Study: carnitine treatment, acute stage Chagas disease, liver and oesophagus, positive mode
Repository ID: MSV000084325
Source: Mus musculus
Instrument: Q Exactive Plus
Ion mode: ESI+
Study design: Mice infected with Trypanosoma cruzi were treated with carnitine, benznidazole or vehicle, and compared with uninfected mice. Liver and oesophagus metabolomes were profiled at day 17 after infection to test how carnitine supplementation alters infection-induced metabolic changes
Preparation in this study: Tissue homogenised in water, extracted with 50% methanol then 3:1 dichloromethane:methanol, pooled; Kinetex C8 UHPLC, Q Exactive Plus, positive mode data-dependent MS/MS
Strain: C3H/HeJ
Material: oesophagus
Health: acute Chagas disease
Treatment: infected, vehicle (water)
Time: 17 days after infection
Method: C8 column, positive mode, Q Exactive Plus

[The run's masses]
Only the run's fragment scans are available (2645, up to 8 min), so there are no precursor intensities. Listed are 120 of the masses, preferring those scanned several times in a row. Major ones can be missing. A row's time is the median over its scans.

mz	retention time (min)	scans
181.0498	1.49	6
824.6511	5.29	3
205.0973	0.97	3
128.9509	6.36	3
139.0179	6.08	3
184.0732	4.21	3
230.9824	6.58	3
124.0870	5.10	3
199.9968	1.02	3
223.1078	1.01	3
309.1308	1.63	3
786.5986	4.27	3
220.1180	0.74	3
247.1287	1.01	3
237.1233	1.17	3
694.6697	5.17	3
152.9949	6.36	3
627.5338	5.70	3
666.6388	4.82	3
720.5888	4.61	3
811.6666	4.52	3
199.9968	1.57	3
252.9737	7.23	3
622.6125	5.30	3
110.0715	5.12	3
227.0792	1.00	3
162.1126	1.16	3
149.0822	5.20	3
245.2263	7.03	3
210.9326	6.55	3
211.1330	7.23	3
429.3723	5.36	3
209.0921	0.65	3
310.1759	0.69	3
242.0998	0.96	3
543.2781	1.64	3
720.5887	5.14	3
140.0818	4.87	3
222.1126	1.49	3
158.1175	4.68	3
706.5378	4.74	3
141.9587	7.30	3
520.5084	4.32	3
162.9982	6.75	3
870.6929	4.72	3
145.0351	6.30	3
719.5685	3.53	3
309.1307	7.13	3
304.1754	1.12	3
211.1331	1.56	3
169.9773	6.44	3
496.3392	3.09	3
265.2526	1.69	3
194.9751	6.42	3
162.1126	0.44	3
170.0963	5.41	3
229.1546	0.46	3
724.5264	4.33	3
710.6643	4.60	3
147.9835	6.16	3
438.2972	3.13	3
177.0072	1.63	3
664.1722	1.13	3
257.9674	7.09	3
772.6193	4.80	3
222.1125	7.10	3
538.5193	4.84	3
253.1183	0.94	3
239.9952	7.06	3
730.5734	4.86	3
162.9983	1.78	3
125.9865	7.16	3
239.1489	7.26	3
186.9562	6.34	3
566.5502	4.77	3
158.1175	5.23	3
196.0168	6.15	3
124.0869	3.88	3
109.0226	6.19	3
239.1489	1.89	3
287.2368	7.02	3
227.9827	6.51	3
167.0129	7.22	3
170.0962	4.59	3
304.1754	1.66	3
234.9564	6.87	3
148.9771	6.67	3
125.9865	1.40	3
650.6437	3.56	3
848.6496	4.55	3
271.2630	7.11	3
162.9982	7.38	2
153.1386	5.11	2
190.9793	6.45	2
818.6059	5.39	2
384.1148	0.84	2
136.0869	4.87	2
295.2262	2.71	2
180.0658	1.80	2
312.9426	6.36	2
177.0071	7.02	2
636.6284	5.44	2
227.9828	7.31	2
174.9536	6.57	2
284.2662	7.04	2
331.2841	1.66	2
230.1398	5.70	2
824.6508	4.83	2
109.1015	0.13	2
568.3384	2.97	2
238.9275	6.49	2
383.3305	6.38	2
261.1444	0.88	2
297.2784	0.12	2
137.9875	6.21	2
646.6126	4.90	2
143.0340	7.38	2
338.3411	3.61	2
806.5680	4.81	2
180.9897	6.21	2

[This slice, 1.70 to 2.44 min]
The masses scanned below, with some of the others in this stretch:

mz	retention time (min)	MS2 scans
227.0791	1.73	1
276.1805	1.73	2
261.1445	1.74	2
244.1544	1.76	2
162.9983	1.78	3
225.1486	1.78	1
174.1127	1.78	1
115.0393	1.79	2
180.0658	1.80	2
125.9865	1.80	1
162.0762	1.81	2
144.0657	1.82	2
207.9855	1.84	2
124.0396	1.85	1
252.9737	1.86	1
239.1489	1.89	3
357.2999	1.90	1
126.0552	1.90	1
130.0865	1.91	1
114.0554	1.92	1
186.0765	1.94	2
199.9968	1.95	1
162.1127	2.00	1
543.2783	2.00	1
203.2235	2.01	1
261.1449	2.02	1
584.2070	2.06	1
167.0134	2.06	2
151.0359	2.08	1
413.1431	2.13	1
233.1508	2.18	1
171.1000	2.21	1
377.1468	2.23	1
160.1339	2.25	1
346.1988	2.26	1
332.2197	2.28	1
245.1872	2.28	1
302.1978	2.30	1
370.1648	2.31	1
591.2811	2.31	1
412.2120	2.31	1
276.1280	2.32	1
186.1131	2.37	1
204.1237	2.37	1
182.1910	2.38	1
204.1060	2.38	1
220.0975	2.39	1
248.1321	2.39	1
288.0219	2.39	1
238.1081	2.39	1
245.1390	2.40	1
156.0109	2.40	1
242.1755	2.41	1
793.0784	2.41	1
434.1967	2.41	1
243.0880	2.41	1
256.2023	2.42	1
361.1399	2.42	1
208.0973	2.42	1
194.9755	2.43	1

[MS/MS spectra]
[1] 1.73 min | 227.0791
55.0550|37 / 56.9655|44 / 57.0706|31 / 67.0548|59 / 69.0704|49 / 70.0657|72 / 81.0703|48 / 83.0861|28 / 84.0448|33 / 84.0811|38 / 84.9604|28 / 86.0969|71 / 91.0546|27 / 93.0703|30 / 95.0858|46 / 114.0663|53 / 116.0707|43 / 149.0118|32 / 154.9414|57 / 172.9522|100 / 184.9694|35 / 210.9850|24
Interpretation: The ion is C11H12N2NaO2+. This ion alone may not settle the call.
Peak formulas, by exact mass:
116.0707 = C5H10NO2+
95.0858 = C7H11+
93.0703 = C7H9+
91.0546 = C7H7+
84.0811 = C5H10N+
84.0448 = C4H6NO+
81.0703 = C6H9+
70.0657 = C4H8N+
69.0704 = C5H9+
67.0548 = C5H7+
57.0706 = C4H9+
55.0550 = C4H7+

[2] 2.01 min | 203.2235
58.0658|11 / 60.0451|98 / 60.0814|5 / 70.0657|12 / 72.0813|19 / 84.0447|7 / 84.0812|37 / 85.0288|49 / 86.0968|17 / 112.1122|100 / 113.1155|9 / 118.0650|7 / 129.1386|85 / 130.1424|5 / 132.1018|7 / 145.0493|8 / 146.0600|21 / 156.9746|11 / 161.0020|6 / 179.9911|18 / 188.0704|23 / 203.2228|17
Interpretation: The ion is C10H27N4+. Much of the strong signal is not assigned to this ion.

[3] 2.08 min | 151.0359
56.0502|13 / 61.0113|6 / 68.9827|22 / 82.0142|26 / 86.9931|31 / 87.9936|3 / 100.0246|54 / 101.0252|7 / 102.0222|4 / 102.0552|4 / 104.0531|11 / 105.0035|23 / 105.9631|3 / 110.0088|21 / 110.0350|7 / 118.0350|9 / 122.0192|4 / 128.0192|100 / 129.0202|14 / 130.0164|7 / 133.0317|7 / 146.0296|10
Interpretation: Probably not a sample metabolite as such: magnesium adduct ion, MgC5H7N2O2+.

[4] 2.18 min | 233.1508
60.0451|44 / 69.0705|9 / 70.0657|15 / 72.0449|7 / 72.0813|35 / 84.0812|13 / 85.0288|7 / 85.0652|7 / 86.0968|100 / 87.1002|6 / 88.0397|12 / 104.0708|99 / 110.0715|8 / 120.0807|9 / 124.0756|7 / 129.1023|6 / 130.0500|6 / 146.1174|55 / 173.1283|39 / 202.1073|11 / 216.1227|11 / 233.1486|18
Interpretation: Low-mass fragments fit 130.0500 C5H8NO3+, 110.0715 C5H8N3+, 104.0708 C4H10NO2+, 88.0397 C3H6NO2+, 86.0968 C5H12N+, 85.0652 C5H9O+, 85.0288 C4H5O2+, 84.0812 C5H10N+, 72.0813 C4H10N+, 72.0449 C3H6NO+, 70.0657 C4H8N+, 69.0705 C5H9+, 60.0451 C2H6NO+.

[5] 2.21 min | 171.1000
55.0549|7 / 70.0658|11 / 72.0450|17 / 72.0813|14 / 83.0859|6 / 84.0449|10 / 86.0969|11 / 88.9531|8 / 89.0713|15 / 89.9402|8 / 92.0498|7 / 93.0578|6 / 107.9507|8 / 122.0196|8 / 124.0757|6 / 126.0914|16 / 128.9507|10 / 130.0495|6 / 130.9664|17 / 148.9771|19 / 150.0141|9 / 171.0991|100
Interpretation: Low-mass fragments fit 83.0859 C6H11+.

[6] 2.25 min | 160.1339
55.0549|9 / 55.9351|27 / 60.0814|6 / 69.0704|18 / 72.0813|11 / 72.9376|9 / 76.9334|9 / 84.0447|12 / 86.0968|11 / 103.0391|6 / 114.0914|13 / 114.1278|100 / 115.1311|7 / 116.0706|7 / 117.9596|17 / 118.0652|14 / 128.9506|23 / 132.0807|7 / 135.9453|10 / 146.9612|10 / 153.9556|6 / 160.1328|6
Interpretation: Tentative composition C8H18NO2+. Class: Carboxylic acids and derivatives.
Peak formulas, by exact mass:
160.1328 = C8H18NO2+ precursor
116.0706 = C5H10NO2+ (C3H8 lost)
114.1278 = C7H16N+ (CH2O2 lost)
114.0914 = C6H12NO+ (C2H6O lost)
86.0968 = C5H12N+ (C3H6O2 lost)
84.0447 = C4H6NO+
72.0813 = C4H10N+ (C4H8O2 lost)
69.0704 = C5H9+ (C3H9NO2 lost)
60.0814 = C3H10N+
55.0549 = C4H7+

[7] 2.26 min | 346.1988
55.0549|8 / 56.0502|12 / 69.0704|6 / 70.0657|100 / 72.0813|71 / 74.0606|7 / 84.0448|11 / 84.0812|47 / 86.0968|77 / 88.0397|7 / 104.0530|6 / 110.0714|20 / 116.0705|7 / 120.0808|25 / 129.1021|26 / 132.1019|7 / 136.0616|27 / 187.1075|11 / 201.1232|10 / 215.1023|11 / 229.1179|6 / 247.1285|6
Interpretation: Tentative composition C15H28N3O6+.
Peak formulas, by exact mass:
247.1285 = C10H19N2O5+ (C5H9NO lost)
229.1179 = C10H17N2O4+
215.1023 = C9H15N2O4+
201.1232 = C9H17N2O3+
187.1075 = C8H15N2O3+
136.0616 = C4H10NO4+
132.1019 = C6H14NO2+
129.1021 = C6H13N2O+
120.0808 = C8H10N+
116.0705 = C5H10NO2+
110.0714 = C5H8N3+
88.0397 = C3H6NO2+
86.0968 = C5H12N+
84.0812 = C5H10N+
84.0448 = C4H6NO+
74.0606 = C3H8NO+
72.0813 = C4H10N+
70.0657 = C4H8N+
69.0704 = C5H9+
56.0502 = C3H6N+
55.0549 = C4H7+

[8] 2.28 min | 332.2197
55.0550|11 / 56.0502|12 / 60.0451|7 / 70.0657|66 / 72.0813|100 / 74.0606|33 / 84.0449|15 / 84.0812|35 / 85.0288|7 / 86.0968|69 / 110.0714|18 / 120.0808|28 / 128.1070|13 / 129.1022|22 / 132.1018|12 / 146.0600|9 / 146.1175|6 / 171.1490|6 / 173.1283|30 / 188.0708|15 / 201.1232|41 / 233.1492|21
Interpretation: Likely formula C15H29N3O5 ([M+H]+, ion C15H30N3O5+).
Peak formulas, by exact mass:
233.1492 = C10H21N2O4+ (C5H9NO lost)
201.1232 = C9H17N2O3+
173.1283 = C8H17N2O2+
171.1490 = C9H19N2O+
146.1175 = C7H16NO2+
146.0600 = C9H8NO+
132.1018 = C6H14NO2+
129.1022 = C6H13N2O+
128.1070 = C7H14NO+
120.0808 = C8H10N+
110.0714 = C5H8N3+
86.0968 = C5H12N+
85.0288 = C4H5O2+
84.0812 = C5H10N+
84.0449 = C4H6NO+
74.0606 = C3H8NO+
72.0813 = C4H10N+
70.0657 = C4H8N+
60.0451 = C2H6NO+
56.0502 = C3H6N+
55.0550 = C4H7+

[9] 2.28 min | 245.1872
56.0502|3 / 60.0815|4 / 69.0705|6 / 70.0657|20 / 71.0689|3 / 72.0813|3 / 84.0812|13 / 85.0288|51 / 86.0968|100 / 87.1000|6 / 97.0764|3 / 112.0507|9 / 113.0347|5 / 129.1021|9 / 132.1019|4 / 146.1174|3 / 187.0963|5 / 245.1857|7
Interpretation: Low-mass fragments fit 86.0968 C5H12N+, 85.0288 C4H5O2+, 84.0812 C5H10N+, 70.0657 C4H8N+, 69.0705 C5H9+.

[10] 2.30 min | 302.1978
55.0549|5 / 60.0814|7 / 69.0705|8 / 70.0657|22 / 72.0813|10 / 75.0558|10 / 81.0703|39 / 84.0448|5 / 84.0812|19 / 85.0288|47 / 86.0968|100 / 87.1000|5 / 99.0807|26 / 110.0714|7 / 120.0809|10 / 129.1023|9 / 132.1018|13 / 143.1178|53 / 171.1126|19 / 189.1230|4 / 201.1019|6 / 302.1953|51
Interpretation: Low-mass fragments fit 110.0714 C5H8N3+, 99.0807 C6H11O+, 86.0968 C5H12N+, 85.0288 C4H5O2+, 84.0812 C5H10N+, 81.0703 C6H9+, 75.0558 C2H7N2O+, 72.0813 C4H10N+, 70.0657 C4H8N+, 69.0705 C5H9+, 60.0814 C3H10N+.

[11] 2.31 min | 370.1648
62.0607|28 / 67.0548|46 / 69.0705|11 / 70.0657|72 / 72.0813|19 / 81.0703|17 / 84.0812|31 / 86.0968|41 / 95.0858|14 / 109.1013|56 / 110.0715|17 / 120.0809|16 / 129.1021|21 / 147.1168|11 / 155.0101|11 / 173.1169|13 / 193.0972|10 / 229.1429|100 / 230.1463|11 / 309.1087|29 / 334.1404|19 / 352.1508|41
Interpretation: A weak lead: LPE 9:1;O, C14H28NO8P, [M+H]+.
Peak formulas, by exact mass:
334.1404 = C14H25NO6P+ (2 H2O lost)
229.1429 = C12H21O4+
173.1169 = C9H17O3+
155.0101 = C3H8O5P+
147.1168 = C11H15+
120.0809 = C8H10N+
109.1013 = C8H13+
95.0858 = C7H11+
86.0968 = C5H12N+
84.0812 = C5H10N+
81.0703 = C6H9+
72.0813 = C4H10N+
70.0657 = C4H8N+
69.0705 = C5H9+
67.0548 = C5H7+
62.0607 = C2H8NO+

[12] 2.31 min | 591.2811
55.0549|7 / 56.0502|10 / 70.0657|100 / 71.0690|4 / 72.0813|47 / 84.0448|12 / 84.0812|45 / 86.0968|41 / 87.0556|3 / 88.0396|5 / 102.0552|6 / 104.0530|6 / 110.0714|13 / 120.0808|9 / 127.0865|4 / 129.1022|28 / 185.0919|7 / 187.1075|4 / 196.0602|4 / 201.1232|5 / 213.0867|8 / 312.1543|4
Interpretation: Low-mass fragments fit 120.0808 C8H10N+, 110.0714 C5H8N3+, 102.0552 C4H8NO2+, 86.0968 C5H12N+, 84.0812 C5H10N+, 84.0448 C4H6NO+, 72.0813 C4H10N+, 70.0657 C4H8N+, 56.0502 C3H6N+, 55.0549 C4H7+.

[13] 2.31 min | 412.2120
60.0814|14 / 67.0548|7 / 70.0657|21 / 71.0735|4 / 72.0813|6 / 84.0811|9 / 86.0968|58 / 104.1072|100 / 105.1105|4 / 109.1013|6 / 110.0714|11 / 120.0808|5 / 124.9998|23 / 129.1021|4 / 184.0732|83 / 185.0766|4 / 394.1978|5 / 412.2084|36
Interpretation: A weak lead: LPC 9:1;O, C17H34NO8P, [M+H]+.
Peak formulas, by exact mass:
412.2084 = C17H35NO8P+ precursor
394.1978 = C17H33NO7P+ (H2O lost)
184.0732 = C5H15NO4P+
124.9998 = C2H6O4P+
120.0808 = C8H10N+
109.1013 = C8H13+
104.1072 = C5H14NO+
86.0968 = C5H12N+
84.0811 = C5H10N+
72.0813 = C4H10N+
70.0657 = C4H8N+
67.0548 = C5H7+
60.0814 = C3H10N+

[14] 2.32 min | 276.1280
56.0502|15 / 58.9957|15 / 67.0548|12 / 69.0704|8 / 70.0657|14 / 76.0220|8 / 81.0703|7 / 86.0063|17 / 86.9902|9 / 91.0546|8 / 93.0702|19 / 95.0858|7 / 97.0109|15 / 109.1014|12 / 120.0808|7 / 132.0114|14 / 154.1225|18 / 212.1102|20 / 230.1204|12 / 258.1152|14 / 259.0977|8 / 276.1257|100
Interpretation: [M+H]+ of C12H21NO4S; best candidate, uncertain: 2-(7-carboxyheptyl)-1,3-thiazolidine-4-carboxylic acid, O=C(O)CCCCCCCC1NC(C(=O)O)CS1.
Chance of each structure for C12H21NO4S [M+H]+:
2-(7-carboxyheptyl)-1,3-thiazolidine-4-carboxylic acid, O=C(O)CCCCCCCC1NC(C(=O)O)CS1 0.69
not listed 0.31
Peak formulas, by exact mass:
276.1257 = C12H22NO4S+ precursor
258.1152 = C12H20NO3S+ (H2O lost)
230.1204 = C11H20NO2S+ (CH2O2 lost)
212.1102 = C11H18NOS+ (CH2O2 + H2O lost)
154.1225 = C9H16NO+
132.0114 = C4H6NO2S+
120.0808 = C8H10N+
109.1014 = C8H13+
97.0109 = C5H5S+
95.0858 = C7H11+
93.0702 = C7H9+
91.0546 = C7H7+
86.9902 = C3H3OS+
86.0063 = C3H4NS+
81.0703 = C6H9+
76.0220 = C2H6NS+
70.0657 = C4H8N+
69.0704 = C5H9+
67.0548 = C5H7+
58.9957 = C2H3S+
56.0502 = C3H6N+

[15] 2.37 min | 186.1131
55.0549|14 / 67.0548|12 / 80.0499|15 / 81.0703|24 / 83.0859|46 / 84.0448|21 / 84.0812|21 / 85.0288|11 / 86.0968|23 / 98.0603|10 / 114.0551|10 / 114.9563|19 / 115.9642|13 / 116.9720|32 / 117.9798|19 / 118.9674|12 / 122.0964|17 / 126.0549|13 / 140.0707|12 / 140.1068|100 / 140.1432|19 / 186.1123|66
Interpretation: Likely formula C9H15NO3 ([M+H]+, ion C9H16NO3+).
Peak formulas, by exact mass:
186.1123 = C9H16NO3+ precursor
140.1068 = C8H14NO+ (CH2O2 lost)
140.0707 = C7H10NO2+ (C2H6O lost)
126.0549 = C6H8NO2+ (C3H8O lost)
122.0964 = C8H12N+ (CH2O2 + H2O lost)
114.0551 = C5H8NO2+ (C4H8O lost)
98.0603 = C5H8NO+ (C4H8O2 lost)
86.0968 = C5H12N+
85.0288 = C4H5O2+
84.0812 = C5H10N+
84.0448 = C4H6NO+
83.0859 = C6H11+
81.0703 = C6H9+
80.0499 = C5H6N+
67.0548 = C5H7+
55.0549 = C4H7+

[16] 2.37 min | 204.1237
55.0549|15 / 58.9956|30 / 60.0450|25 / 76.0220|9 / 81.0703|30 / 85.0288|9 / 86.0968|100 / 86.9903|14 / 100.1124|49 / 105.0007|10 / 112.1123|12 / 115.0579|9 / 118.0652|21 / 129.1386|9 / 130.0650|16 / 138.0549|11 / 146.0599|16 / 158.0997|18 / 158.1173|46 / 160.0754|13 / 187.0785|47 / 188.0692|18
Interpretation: The ion is C9H18NO4+. Class: Carboxylic acids and derivatives.
Peak formulas, by exact mass:
158.1173 = C8H16NO2+ (CH2O2 lost)
138.0549 = C7H8NO2+
118.0652 = C8H8N+
112.1123 = C7H14N+ (C2H4O4 lost)
100.1124 = C6H14N+
86.0968 = C5H12N+
85.0288 = C4H5O2+
81.0703 = C6H9+
60.0450 = C2H6NO+
55.0549 = C4H7+

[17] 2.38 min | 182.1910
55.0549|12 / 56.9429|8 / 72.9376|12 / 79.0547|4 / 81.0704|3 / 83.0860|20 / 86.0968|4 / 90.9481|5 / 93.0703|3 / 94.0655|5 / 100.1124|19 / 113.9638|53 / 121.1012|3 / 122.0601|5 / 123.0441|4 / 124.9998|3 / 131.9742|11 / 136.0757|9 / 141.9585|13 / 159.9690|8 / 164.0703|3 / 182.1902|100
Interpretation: The ion is C12H24N+.

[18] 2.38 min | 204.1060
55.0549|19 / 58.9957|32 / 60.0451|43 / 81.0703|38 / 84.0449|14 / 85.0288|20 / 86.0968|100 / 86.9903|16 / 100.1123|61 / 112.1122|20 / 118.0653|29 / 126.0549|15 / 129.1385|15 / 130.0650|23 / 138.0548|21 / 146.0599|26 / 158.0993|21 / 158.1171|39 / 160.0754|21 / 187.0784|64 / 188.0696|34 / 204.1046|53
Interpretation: Likely formula C9H17NO2S ([M+H]+, ion C9H18NO2S+). Class: Carboxylic acids and derivatives. This scan alone may not settle the call.
Chance of each structure for C9H17NO2S [M+H]+:
2-pentyl-1,3-thiazolidine-4-carboxylic acid, CCCCCC1NC(C(=O)O)CS1 0.30
2-pentan-2-yl-1,3-thiazolidine-4-carboxylic acid, CCCC(C)C1NC(C(=O)O)CS1 0.05
not listed 0.65
Peak formulas, by exact mass:
204.1046 = C9H18NO2S+ precursor
187.0784 = C9H15O2S+ (NH3 lost)
158.1171 = C8H16NO2+ (CH2S lost)
158.0993 = C8H16NS+ (CH2O2 lost)
126.0549 = C6H8NO2+
118.0653 = C8H8N+
112.1122 = C7H14N+ (C2H4O2S lost)
100.1123 = C6H14N+
86.9903 = C3H3OS+
86.0968 = C5H12N+
85.0288 = C4H5O2+
84.0449 = C4H6NO+
81.0703 = C6H9+
60.0451 = C2H6NO+
58.9957 = C2H3S+
55.0549 = C4H7+

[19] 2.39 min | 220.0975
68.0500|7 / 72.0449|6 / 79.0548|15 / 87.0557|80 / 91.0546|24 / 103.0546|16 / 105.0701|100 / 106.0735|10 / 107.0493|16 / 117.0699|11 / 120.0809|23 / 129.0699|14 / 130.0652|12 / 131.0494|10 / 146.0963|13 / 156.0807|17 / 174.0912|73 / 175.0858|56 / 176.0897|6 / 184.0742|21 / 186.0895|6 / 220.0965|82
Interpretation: Tentative composition C12H14NO3+.
Peak formulas, by exact mass:
220.0965 = C12H14NO3+ precursor
174.0912 = C11H12NO+ (CH2O2 lost)
156.0807 = C11H10N+ (CH2O2 + H2O lost)
146.0963 = C10H12N+ (C2H2O3 lost)
131.0494 = C9H7O+ (C3H7NO2 lost)
130.0652 = C9H8N+ (C3H6O3 lost)
129.0699 = C10H9+ (C2H5NO3 lost)
120.0809 = C8H10N+
117.0699 = C9H9+
107.0493 = C7H7O+
105.0701 = C8H9+
103.0546 = C8H7+
91.0546 = C7H7+
79.0548 = C6H7+
72.0449 = C3H6NO+
68.0500 = C4H6N+

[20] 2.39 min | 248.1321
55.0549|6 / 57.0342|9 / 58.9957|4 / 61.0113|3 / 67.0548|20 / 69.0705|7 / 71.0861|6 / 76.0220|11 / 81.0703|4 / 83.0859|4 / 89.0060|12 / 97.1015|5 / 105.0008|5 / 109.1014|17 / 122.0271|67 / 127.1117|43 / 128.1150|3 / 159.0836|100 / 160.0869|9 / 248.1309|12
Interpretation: Likely formula C11H21NO3S ([M+H]+, ion C11H22NO3S+). Class: Carboxylic acids and derivatives.
Chance of each structure for C11H21NO3S [M+H]+:
CCCCCC(=O)CCSCC(N)C(=O)O (in silico) 0.16
not listed 0.84
Peak formulas, by exact mass:
248.1309 = C11H22NO3S+ precursor
159.0836 = C8H15OS+ (C3H7NO2 lost)
127.1117 = C8H15O+
122.0271 = C3H8NO2S+
109.1014 = C8H13+
105.0008 = C3H5O2S+
97.1015 = C7H13+
89.0060 = C3H5OS+
81.0703 = C6H9+
76.0220 = C2H6NS+
71.0861 = C5H11+
69.0705 = C5H9+
67.0548 = C5H7+
58.9957 = C2H3S+
57.0342 = C3H5O+
55.0549 = C4H7+

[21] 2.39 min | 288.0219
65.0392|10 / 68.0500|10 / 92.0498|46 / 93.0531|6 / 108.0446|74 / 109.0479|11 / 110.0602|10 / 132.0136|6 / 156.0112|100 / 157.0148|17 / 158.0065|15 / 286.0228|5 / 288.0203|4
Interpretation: [M+H]+ of C10H10ClN3O3S; best candidate, uncertain: Cc1onc(NS(=O)(=O)c2ccc(N)cc2)c1Cl. This scan alone may not settle the call.
Chance of each structure for C10H10ClN3O3S [M+H]+:
Cc1onc(NS(=O)(=O)c2ccc(N)cc2)c1Cl 0.53
not listed 0.47
Peak formulas, by exact mass:
288.0203 = C10H11ClN3O3S+ precursor
156.0112 = C6H6NO2S+
110.0602 = C6H8NO+
108.0446 = C6H6NO+
92.0498 = C6H6N+
68.0500 = C4H6N+
65.0392 = C5H5+

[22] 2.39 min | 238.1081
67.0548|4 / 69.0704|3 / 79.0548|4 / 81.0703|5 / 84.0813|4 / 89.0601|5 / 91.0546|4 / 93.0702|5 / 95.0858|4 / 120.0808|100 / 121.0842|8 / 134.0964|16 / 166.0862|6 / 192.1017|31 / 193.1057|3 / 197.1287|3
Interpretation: Likely formula C12H15NO4 ([M+H]+, ion C12H16NO4+). Class: Carboxylic acids and derivatives.
Chance of each structure for C12H15NO4 [M+H]+:
N-lactoyl-phenylalanine, CC(O)C(=O)NC(Cc1ccccc1)C(=O)O 0.21
not listed 0.79
Peak formulas, by exact mass:
192.1017 = C11H14NO2+ (CH2O2 lost)
166.0862 = C9H12NO2+ (C3H4O2 lost)
134.0964 = C9H12N+
120.0808 = C8H10N+
95.0858 = C7H11+
93.0702 = C7H9+
89.0601 = C4H9O2+
81.0703 = C6H9+
79.0548 = C6H7+
67.0548 = C5H7+

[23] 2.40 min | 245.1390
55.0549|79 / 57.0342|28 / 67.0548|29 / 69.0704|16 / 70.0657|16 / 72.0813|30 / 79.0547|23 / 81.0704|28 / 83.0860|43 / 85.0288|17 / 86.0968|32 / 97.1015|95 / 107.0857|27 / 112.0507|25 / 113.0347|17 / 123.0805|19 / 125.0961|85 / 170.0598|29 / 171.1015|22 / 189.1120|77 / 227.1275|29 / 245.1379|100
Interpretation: Tentative formulas, best first: C13H17N4O+ 0.36. Losses from the precursor: C6H10O5 to 83.0860. Low-mass fragments fit 112.0507 C4H6N3O+, 107.0857 C8H11+, 97.1015 C7H13+, 86.0968 C5H12N+, 85.0288 C4H5O2+, 83.0860 C6H11+, 81.0704 C6H9+, 79.0547 C6H7+, 72.0813 C4H10N+, 70.0657 C4H8N+, 69.0704 C5H9+, 67.0548 C5H7+, 57.0342 C3H5O+, 55.0549 C4H7+.

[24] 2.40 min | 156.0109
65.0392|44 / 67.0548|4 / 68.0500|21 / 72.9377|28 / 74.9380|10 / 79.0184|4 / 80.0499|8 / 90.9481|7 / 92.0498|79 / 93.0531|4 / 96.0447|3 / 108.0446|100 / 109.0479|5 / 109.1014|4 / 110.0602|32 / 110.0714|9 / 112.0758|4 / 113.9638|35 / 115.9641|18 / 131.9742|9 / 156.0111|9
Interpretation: [M+H-H2O]+ of C6H7NO3S, probably Sulfanilic acid, Nc1ccc(S(=O)(=O)O)cc1.
Chance of each structure for C6H7NO3S [M+H-H2O]+:
Sulfanilic acid, Nc1ccc(S(=O)(=O)O)cc1 0.78
6-iminocyclohexa-1,4-diene-1-sulfonic acid, N=C1C=CCC=C1S(=O)(=O)O 0.07
1H-azepine-3-sulfonic acid, O=S(=O)(O)C1=CNC=CC=C1 0.04
not listed 0.11
Peak formulas, by exact mass:
156.0111 = C6H6NO2S+ precursor
113.9638 = C3NO2S+ (C3H6 lost)
108.0446 = C6H6NO+ (OS lost)
92.0498 = C6H6N+ (O2S lost)
80.0499 = C5H6N+ (CO2S lost)
68.0500 = C4H6N+ (C2O2S lost)
65.0392 = C5H5+ (CHNO2S lost)

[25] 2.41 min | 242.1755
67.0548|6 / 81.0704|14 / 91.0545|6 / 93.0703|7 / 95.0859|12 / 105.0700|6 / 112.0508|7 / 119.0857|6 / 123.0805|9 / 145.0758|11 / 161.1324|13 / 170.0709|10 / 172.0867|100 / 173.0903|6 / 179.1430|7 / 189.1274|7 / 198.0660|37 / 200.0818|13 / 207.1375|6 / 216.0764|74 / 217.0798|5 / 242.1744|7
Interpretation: Tentative composition C13H24NO3+. This scan alone may not settle the call. Much of the strong signal is not assigned to this ion.

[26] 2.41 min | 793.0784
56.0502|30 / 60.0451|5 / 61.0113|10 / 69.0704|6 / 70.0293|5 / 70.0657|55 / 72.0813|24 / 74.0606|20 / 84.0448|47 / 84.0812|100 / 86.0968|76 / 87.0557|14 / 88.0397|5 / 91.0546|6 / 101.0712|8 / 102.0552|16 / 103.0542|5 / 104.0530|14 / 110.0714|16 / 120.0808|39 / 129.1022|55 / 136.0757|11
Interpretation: Low-mass fragments fit 120.0808 C8H10N+, 110.0714 C5H8N3+, 103.0542 C8H7+, 102.0552 C4H8NO2+, 101.0712 C4H9N2O+, 91.0546 C7H7+, 87.0557 C3H7N2O+, 86.0968 C5H12N+, 84.0812 C5H10N+, 84.0448 C4H6NO+, 74.0606 C3H8NO+, 72.0813 C4H10N+, 70.0657 C4H8N+, 70.0293 C3H4NO+, 69.0704 C5H9+, 60.0451 C2H6NO+, 56.0502 C3H6N+.

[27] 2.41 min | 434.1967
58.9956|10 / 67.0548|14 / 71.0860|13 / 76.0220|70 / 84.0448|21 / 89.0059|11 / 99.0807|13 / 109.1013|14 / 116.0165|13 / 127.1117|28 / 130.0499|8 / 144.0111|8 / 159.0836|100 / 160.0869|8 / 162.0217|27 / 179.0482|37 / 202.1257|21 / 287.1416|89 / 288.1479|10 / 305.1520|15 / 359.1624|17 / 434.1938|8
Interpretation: Likely formula C18H31N3O7S ([M+H]+, ion C18H32N3O7S+). Class: Carboxylic acids and derivatives.
Chance of each structure for C18H31N3O7S [M+H]+:
CCCCCC(=O)CCSCC(NC(=O)CCC(N)C(=O)O)C(=O)NCC(=O)O (in silico) 0.21
not listed 0.79
Peak formulas, by exact mass:
434.1938 = C18H32N3O7S+ precursor
287.1416 = C13H23N2O3S+
202.1257 = C10H20NOS+
162.0217 = C5H8NO3S+
159.0836 = C8H15OS+
144.0111 = C5H6NO2S+
130.0499 = C5H8NO3+
127.1117 = C8H15O+
116.0165 = C4H6NOS+
109.1013 = C8H13+
99.0807 = C6H11O+
89.0059 = C3H5OS+
84.0448 = C4H6NO+
76.0220 = C2H6NS+
71.0860 = C5H11+
67.0548 = C5H7+
58.9956 = C2H3S+

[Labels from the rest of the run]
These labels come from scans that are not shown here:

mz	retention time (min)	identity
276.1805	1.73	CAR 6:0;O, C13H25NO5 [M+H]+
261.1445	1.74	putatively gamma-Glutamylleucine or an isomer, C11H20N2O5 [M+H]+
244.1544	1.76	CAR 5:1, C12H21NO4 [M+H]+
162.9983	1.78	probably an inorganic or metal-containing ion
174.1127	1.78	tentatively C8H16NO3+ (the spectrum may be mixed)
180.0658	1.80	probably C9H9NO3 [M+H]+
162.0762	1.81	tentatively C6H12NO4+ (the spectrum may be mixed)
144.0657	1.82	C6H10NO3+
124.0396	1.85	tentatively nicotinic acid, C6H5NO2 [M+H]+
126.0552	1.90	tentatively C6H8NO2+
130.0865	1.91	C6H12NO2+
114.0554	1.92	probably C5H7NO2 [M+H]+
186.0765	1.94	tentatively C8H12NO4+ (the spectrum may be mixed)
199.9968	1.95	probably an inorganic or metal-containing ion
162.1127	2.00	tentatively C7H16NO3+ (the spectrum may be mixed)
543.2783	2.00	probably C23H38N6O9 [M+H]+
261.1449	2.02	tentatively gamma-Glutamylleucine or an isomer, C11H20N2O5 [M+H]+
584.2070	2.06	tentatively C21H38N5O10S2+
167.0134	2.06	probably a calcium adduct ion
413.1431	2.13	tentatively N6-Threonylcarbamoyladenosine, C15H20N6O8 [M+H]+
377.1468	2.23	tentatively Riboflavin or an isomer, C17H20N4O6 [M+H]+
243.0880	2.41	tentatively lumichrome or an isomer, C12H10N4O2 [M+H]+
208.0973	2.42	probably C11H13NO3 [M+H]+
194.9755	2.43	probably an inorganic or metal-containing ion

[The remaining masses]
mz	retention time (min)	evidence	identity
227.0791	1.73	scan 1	probably C11H12N2NaO2+
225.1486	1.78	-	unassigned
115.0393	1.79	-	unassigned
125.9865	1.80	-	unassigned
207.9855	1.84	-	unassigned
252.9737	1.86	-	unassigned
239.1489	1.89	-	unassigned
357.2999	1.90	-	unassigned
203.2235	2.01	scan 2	probably C10H27N4+ (the spectrum may be mixed)
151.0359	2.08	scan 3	probably a magnesium adduct ion
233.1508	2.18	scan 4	unassigned
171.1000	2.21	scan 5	unassigned
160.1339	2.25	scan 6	tentatively C8H18NO2+
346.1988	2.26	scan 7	tentatively C15H28N3O6+
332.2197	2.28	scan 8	probably C15H29N3O5 [M+H]+
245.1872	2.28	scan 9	unassigned
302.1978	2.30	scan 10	unassigned
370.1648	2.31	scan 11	tentatively LPE 9:1;O, C14H28NO8P [M+H]+
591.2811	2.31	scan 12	unassigned
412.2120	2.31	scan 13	tentatively LPC 9:1;O, C17H34NO8P [M+H]+
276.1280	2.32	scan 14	tentatively 2-(7-carboxyheptyl)-1,3-thiazolidine-4-carboxylic acid, C12H21NO4S [M+H]+
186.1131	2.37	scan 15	probably C9H15NO3 [M+H]+
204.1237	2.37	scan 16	C9H18NO4+
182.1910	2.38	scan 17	probably C12H24N+
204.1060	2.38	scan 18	probably C9H17NO2S [M+H]+
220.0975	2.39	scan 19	tentatively C12H14NO3+
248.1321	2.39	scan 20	probably C11H21NO3S [M+H]+
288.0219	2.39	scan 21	tentatively Cc1onc(NS(=O)(=O)c2ccc(N)cc2)c1Cl, C10H10ClN3O3S [M+H]+, often an added standard
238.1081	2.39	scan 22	probably C12H15NO4 [M+H]+
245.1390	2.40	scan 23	unassigned
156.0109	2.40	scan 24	likely Sulfanilic acid, C6H7NO3S [M+H-H2O]+, usually a lab contaminant
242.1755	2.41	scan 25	tentatively C13H24NO3+ (the spectrum may be mixed)
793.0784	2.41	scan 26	unassigned
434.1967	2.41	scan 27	probably C18H31N3O7S [M+H]+
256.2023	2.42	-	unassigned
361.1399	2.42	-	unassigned